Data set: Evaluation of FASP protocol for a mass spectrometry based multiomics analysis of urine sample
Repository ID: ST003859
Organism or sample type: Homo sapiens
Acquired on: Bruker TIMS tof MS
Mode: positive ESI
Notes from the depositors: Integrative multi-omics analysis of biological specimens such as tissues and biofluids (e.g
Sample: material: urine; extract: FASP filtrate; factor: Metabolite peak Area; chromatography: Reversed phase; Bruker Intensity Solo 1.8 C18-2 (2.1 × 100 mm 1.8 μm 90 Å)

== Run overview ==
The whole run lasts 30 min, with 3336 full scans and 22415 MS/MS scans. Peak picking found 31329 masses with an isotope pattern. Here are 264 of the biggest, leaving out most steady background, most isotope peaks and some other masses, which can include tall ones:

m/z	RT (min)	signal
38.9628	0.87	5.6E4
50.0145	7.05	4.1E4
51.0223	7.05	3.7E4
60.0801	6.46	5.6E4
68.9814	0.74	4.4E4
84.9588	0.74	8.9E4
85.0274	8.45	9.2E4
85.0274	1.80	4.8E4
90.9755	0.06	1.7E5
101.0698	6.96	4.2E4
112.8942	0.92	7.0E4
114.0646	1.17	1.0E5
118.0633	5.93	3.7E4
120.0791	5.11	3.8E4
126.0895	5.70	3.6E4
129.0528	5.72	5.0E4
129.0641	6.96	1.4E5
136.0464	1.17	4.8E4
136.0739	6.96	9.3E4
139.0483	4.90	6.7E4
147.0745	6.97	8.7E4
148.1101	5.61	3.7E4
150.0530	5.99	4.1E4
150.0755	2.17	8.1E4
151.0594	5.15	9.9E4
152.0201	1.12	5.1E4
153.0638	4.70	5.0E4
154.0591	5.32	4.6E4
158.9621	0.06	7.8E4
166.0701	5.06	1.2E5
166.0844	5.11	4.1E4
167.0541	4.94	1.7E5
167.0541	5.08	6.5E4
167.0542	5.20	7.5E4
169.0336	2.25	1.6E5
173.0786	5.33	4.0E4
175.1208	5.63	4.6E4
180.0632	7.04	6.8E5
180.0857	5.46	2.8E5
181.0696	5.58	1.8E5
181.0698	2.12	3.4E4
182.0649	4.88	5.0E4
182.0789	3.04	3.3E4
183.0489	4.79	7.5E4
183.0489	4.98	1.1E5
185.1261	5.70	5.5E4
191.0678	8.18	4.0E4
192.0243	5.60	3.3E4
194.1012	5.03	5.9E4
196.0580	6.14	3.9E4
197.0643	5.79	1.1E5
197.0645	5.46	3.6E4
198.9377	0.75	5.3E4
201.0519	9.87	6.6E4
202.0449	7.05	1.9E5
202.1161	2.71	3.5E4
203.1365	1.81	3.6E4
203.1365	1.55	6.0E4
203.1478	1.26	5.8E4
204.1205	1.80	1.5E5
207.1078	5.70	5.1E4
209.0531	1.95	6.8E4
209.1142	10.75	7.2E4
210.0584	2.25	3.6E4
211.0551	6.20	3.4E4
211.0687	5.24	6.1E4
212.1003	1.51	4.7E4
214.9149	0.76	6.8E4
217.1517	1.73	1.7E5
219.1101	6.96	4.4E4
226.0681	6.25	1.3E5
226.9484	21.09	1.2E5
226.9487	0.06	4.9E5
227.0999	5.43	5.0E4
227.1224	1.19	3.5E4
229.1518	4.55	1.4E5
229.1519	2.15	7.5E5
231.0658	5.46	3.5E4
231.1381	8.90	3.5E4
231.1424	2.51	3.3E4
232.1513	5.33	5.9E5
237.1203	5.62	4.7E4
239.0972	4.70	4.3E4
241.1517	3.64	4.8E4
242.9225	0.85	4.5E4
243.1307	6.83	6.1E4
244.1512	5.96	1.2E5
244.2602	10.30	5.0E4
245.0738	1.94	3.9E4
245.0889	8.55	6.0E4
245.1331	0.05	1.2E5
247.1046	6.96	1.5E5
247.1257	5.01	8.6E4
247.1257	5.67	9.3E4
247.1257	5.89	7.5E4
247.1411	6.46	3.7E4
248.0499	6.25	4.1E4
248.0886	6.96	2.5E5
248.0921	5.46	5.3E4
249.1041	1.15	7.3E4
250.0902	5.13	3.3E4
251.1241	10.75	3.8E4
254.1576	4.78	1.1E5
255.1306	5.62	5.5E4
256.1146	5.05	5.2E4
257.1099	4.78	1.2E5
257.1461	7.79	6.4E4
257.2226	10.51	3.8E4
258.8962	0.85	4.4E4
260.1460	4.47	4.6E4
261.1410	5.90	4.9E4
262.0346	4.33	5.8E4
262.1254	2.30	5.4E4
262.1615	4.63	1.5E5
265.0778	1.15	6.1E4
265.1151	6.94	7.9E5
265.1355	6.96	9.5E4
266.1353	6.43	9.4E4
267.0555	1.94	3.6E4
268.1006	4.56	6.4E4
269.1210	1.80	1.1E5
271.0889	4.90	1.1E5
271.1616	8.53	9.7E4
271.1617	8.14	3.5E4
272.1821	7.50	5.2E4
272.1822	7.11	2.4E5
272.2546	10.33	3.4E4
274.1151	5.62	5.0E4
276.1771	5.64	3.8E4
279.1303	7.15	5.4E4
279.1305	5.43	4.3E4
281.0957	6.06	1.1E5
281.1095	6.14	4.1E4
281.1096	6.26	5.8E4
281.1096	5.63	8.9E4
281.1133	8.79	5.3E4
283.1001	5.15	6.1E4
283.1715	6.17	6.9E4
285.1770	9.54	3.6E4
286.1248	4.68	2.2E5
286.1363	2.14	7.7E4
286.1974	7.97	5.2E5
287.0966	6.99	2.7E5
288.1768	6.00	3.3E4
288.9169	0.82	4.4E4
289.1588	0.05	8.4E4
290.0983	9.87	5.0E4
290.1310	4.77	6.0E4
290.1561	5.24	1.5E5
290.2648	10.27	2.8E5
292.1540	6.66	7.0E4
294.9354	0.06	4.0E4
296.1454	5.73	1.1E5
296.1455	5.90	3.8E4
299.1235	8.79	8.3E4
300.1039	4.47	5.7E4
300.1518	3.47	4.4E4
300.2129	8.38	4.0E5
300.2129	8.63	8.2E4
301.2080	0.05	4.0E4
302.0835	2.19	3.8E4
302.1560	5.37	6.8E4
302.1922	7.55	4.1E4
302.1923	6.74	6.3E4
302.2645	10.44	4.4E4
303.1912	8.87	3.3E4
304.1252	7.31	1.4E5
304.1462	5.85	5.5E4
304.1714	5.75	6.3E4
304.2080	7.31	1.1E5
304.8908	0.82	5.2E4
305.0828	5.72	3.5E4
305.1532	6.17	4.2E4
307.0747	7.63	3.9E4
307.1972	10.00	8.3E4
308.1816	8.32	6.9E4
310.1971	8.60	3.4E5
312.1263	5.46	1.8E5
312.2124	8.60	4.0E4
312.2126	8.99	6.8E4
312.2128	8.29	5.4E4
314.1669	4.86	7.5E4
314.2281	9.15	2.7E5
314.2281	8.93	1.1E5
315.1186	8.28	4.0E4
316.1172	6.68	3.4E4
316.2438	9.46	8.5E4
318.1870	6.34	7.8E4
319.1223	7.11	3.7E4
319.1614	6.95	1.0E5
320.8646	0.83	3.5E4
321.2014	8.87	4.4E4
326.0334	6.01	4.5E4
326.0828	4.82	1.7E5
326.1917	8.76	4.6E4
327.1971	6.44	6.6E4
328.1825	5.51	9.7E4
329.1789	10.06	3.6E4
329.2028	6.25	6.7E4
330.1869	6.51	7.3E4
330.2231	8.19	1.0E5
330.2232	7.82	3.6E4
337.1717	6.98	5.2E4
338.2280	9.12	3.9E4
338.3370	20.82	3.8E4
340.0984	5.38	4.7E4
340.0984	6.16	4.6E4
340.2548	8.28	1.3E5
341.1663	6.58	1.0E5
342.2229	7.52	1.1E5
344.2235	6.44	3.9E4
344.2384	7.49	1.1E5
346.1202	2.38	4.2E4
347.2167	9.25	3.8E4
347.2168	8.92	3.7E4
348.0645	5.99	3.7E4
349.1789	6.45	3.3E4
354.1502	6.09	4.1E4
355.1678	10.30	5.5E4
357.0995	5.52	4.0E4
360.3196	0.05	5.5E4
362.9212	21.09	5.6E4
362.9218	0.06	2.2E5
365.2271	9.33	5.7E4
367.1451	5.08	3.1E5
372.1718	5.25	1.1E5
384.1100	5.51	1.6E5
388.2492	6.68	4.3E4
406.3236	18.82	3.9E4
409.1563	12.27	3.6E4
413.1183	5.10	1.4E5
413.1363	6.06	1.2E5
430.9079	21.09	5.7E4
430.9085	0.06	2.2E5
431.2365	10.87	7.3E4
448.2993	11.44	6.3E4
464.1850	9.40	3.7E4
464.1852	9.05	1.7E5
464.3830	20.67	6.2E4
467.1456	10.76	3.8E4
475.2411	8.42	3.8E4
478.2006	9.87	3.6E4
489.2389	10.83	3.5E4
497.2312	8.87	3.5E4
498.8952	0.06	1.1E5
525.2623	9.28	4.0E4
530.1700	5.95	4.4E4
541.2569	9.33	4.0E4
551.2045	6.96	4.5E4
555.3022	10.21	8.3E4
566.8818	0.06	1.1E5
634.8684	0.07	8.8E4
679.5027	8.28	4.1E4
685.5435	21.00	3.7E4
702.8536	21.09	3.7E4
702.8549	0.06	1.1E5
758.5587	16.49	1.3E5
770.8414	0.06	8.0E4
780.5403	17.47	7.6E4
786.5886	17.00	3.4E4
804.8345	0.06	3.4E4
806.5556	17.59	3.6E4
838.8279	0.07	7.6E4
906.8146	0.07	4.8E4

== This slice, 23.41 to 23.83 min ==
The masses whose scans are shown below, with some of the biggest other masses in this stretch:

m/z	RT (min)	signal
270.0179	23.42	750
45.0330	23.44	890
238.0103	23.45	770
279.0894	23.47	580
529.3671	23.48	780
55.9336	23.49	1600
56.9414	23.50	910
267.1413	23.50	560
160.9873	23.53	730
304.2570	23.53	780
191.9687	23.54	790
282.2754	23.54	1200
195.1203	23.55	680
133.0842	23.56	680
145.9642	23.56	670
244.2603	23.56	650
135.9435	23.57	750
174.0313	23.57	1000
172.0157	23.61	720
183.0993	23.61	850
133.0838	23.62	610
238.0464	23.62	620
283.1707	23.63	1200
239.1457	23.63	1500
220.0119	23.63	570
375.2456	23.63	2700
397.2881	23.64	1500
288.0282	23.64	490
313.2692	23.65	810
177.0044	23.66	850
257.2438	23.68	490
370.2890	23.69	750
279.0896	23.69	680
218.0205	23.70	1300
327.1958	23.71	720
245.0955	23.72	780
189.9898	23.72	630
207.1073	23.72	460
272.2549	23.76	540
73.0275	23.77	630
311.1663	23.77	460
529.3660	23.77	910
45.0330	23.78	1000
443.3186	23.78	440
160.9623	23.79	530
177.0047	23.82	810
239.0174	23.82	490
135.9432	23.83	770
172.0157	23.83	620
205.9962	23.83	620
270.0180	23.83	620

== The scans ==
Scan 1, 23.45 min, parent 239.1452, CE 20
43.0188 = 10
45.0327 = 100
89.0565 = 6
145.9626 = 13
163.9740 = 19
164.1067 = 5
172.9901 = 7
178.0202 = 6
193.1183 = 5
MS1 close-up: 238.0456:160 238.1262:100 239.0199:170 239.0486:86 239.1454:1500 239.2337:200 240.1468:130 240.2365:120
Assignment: Tentatively pentaethylene glycol, OCCOCCOCCOCCOCCO (C10H22O6, [M+H]+). Likely class: Organooxygen compounds. A better scan would help confirm this.
Assigned peaks:
- 45.0327: C2H5O+
- 43.0188: C2H3O+
Candidates for C10H22O6 [M+H]+, with the chance of each:
- pentaethylene glycol, OCCOCCOCCOCCOCCO (0.59)
- other (0.41)

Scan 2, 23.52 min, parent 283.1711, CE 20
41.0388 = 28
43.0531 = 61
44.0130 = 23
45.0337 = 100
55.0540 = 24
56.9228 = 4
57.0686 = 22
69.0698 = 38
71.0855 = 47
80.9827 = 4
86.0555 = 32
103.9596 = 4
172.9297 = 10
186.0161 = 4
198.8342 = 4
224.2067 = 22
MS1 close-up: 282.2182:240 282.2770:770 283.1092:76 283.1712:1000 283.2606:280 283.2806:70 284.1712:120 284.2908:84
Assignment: C12H27O7+; most likely C12H26O7 as [M+H]+. No structure assigned. A better scan would help confirm this.
Assigned peaks:
- 71.0855: C5H11+
- 69.0698: C5H9+
- 57.0686: C4H9+
- 55.0540: C4H7+
- 45.0337: C2H5O+
- 43.0531: C3H7+
- 41.0388: C3H5+
Candidates for C12H26O7 [M+H]+, with the chance of each:
- Hexaethylene glycol, OCCOCCOCCOCCOCCOCCO (0.35)
- other (0.65)

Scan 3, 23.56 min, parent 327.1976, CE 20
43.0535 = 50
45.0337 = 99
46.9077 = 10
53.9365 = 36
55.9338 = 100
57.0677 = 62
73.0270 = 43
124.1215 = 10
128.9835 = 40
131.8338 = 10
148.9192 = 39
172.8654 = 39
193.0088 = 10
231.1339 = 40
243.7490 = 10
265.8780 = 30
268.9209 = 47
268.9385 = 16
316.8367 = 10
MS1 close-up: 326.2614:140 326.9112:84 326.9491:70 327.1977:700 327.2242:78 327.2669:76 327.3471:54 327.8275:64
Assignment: Low-mass fragments fit 73.0270 C3H5O2+, 57.0677 C4H9+, 45.0337 C2H5O+, 43.0535 C3H7+. No formula scored well. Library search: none.

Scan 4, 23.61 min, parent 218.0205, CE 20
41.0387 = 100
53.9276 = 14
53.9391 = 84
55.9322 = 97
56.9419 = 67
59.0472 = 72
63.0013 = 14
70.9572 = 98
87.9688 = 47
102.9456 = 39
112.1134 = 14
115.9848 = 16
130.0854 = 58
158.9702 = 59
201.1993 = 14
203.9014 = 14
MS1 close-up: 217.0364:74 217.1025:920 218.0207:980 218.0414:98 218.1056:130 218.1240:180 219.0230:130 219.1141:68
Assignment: Reads as inorganic or metal-containing ion.

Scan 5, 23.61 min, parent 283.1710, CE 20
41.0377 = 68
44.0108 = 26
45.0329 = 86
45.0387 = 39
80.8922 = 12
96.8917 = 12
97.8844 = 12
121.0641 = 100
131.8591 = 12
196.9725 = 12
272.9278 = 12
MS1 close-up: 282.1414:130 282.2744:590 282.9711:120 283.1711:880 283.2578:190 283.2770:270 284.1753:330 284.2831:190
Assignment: Low-mass fragments fit 45.0329 C2H5O+, 41.0377 C3H5+. No formula scored well. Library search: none. The spectrum may be mixed.

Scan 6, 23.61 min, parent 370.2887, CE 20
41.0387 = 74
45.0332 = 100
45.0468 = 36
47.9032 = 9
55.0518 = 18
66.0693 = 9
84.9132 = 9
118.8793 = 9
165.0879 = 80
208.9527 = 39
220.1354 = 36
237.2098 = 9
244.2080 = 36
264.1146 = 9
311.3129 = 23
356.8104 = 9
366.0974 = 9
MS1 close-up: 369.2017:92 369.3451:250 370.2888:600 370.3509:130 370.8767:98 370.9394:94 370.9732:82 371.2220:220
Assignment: Low-mass fragments fit 45.0332 C2H5O+, 41.0387 C3H5+. No formula scored well. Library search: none.

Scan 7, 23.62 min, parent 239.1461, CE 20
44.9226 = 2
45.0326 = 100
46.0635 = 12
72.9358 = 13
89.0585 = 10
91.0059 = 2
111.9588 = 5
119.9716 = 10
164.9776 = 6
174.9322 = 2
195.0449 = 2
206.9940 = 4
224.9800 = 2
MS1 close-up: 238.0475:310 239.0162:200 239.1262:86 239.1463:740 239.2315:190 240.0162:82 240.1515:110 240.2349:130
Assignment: [M+H]+ of C10H22O6, probably pentaethylene glycol, OCCOCCOCCOCCOCCO. Likely class: Organooxygen compounds. A better scan would help confirm this.
Assigned peaks:
- 89.0585: C4H9O2+ (*CCOCCO)
- 45.0326: C2H5O+
Candidates for C10H22O6 [M+H]+, with the chance of each:
- pentaethylene glycol, OCCOCCOCCOCCOCCO (0.72)
- other (0.28)

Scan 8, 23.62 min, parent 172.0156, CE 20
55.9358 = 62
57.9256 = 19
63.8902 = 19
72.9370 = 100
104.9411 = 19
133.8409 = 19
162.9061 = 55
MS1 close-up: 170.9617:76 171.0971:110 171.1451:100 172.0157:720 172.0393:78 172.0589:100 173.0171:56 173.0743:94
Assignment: Reads as inorganic or metal-containing ion.

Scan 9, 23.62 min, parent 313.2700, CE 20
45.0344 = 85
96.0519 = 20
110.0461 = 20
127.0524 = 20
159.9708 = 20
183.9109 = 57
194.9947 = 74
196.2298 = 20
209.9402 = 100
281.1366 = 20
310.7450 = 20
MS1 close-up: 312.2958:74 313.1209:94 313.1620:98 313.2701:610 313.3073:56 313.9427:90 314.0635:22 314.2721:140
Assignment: Tentative composition C19H37O3+. A better scan would help confirm this. Some main peaks are unassigned, so the spectrum may be mixed.

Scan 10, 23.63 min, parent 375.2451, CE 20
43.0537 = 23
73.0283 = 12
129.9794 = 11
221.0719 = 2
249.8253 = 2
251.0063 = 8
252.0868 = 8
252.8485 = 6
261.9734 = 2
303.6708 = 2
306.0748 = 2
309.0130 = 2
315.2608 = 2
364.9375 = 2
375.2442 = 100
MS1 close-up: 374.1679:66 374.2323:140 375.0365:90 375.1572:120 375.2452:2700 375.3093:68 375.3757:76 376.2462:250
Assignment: Low-mass fragments fit 73.0283 C3H5O2+, 43.0537 C3H7+. No formula scored well. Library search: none.

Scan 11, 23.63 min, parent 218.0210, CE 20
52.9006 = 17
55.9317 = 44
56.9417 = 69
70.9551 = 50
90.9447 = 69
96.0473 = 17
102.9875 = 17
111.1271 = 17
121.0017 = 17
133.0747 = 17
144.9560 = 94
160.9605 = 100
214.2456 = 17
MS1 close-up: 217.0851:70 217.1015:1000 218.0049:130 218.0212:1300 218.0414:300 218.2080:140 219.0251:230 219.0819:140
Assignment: Reads as inorganic or metal-containing ion.

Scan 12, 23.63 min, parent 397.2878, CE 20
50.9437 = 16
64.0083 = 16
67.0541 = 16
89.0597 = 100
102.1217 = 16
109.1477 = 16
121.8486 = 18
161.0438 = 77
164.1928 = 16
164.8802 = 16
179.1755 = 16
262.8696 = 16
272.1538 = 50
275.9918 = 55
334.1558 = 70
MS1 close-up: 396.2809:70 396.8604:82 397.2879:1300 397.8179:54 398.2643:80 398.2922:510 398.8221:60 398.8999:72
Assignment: Tentative composition C23H41O5+. A better scan would help confirm this. Some main peaks are unassigned, so the spectrum may be mixed.

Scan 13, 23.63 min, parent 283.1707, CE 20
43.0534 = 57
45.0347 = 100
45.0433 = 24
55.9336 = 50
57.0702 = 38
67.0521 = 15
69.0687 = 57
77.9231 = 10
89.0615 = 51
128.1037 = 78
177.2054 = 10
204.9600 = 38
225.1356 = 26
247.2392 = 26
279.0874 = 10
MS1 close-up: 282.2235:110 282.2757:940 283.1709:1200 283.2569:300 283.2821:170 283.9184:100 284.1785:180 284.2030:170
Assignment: Tentative composition C12H27O7+. A better scan would help confirm this. Some main peaks are unassigned, so the spectrum may be mixed.

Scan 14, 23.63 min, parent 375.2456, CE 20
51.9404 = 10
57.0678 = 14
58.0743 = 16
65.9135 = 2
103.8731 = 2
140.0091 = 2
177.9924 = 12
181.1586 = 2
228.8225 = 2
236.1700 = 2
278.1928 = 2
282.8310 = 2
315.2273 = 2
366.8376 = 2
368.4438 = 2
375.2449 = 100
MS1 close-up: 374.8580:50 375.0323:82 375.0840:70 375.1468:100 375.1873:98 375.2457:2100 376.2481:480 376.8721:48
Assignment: Losses from the precursor: C2H4O2 to 315.2273. Low-mass fragments fit 57.0678 C4H9+. No formula scored well. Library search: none.

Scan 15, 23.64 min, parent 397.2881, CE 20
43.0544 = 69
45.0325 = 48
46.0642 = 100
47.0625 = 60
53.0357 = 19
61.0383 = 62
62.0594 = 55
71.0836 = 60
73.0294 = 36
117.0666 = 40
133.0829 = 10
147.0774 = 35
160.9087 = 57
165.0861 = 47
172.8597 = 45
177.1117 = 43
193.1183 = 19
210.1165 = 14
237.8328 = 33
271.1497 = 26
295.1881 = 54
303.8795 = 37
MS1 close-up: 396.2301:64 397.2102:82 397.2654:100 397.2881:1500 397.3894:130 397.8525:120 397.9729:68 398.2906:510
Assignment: Tentative composition C23H41O5+. A better scan would help confirm this. Some main peaks are unassigned, so the spectrum may be mixed.

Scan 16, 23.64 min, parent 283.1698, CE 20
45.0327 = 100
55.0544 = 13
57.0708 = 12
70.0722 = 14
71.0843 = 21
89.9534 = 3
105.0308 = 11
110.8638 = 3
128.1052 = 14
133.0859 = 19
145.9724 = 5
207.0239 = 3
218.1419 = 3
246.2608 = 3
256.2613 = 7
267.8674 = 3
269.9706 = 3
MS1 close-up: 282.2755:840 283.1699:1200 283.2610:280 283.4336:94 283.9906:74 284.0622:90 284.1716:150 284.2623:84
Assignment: Low-mass fragments fit 71.0843 C5H11+, 57.0708 C4H9+, 55.0544 C4H7+, 45.0327 C2H5O+. No formula scored well. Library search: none.

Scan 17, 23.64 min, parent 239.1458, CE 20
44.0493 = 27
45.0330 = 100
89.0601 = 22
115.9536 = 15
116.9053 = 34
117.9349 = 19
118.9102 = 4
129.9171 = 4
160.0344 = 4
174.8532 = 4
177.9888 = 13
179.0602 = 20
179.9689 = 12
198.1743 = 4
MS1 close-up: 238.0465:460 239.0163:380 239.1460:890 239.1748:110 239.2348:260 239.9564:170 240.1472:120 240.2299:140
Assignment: Composition C10H23O6+; not identified further. A better scan would help confirm this. Some main peaks are unassigned, so the spectrum may be mixed. The spectrum may be mixed.

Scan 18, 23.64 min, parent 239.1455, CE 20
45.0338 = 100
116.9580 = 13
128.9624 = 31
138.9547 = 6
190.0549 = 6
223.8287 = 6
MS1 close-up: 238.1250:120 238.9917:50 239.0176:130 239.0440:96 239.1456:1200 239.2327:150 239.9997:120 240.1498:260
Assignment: Tentatively pentaethylene glycol, OCCOCCOCCOCCOCCO (C10H22O6, [M+H]+). Likely class: Organooxygen compounds. A better scan would help confirm this.
Assigned peaks:
- 45.0338: C2H5O+
Candidates for C10H22O6 [M+H]+, with the chance of each:
- pentaethylene glycol, OCCOCCOCCOCCOCCO (0.59)
- other (0.41)

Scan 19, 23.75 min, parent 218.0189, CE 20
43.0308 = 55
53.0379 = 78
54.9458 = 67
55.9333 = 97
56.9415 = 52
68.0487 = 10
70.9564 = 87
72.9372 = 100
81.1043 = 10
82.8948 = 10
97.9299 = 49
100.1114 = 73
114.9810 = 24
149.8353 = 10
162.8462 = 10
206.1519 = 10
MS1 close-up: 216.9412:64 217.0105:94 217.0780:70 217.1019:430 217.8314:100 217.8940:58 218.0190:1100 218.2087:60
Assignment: Reads as inorganic or metal-containing ion.

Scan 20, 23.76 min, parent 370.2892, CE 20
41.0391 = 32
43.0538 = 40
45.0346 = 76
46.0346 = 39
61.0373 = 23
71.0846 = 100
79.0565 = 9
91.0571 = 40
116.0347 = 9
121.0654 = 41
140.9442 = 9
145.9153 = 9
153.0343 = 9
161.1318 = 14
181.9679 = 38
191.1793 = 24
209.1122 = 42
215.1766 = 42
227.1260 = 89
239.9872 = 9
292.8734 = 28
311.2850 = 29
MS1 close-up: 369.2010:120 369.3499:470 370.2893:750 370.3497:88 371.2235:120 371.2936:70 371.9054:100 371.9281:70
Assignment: Tentative composition C21H40NO4+. The call may need more than this one scan.
Assigned peaks:
- 227.1260: C12H19O4+
- 191.1793: C14H23+
- 161.1318: C12H17+
- 121.0654: C8H9O+
- 71.0846: C5H11+
- 45.0346: C2H5O+
- 43.0538: C3H7+
- 41.0391: C3H5+

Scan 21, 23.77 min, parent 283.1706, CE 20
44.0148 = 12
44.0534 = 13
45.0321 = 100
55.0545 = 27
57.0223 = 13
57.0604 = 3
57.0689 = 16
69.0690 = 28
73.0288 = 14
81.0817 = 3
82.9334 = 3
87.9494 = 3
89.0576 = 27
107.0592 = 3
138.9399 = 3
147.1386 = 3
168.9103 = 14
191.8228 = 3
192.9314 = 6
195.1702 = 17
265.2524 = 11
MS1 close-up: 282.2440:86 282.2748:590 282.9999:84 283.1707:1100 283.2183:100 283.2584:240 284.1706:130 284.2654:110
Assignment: Low-mass fragments fit 89.0576 C4H9O2+, 73.0288 C3H5O2+, 69.0690 C5H9+, 57.0689 C4H9+, 55.0545 C4H7+, 45.0321 C2H5O+. Often a marker: 89.0576 (polyethylene glycol unit); isomers are possible. Tentative formulas, best first: C16H27O2S+ 0.23; C19H23O2+ 0.16. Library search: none.

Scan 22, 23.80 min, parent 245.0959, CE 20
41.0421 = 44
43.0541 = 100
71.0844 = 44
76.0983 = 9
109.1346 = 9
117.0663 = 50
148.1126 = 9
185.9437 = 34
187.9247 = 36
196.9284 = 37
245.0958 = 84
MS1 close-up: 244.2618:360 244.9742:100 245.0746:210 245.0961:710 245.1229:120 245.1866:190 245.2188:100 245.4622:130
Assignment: Low-mass fragments fit 71.0844 C5H11+, 43.0541 C3H7+. No formula scored well. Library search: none. The spectrum may be mixed.

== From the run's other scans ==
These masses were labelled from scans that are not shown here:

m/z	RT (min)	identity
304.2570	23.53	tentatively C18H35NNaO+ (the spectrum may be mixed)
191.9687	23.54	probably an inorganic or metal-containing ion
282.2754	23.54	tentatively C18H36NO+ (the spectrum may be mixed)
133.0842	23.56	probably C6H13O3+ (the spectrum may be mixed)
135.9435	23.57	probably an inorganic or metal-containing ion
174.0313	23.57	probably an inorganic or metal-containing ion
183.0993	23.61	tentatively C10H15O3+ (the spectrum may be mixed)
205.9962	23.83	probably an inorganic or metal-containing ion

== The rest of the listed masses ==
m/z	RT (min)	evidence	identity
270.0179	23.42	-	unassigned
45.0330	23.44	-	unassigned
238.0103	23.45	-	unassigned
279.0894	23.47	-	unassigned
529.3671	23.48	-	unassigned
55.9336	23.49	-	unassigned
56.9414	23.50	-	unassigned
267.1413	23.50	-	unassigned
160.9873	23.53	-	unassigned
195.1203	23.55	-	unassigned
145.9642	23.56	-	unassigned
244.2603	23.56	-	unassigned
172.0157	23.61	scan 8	probably an inorganic or metal-containing ion
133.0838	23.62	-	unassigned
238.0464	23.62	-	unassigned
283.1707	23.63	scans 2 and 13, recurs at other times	probably C12H26O7 [M+H]+ (perhaps background, or a peak's tail)
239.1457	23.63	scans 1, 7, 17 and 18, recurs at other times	likely pentaethylene glycol, C10H22O6 [M+H]+, usually a lab contaminant (perhaps background, or a peak's tail)
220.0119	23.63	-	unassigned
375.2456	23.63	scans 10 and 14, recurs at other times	unassigned (perhaps background, or a peak's tail)
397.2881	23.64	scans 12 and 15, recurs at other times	tentatively C23H41O5+ (the spectrum may be mixed) (perhaps background, or a peak's tail)
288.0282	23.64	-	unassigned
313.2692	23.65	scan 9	tentatively C19H37O3+ (the spectrum may be mixed)
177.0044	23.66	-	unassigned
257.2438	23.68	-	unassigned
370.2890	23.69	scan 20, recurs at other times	tentatively C21H40NO4+ (perhaps background, or a peak's tail)
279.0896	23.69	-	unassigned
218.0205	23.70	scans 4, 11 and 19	probably an inorganic or metal-containing ion
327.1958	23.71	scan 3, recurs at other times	unassigned (perhaps background, or a peak's tail)
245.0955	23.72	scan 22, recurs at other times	unassigned (perhaps background, or a peak's tail)
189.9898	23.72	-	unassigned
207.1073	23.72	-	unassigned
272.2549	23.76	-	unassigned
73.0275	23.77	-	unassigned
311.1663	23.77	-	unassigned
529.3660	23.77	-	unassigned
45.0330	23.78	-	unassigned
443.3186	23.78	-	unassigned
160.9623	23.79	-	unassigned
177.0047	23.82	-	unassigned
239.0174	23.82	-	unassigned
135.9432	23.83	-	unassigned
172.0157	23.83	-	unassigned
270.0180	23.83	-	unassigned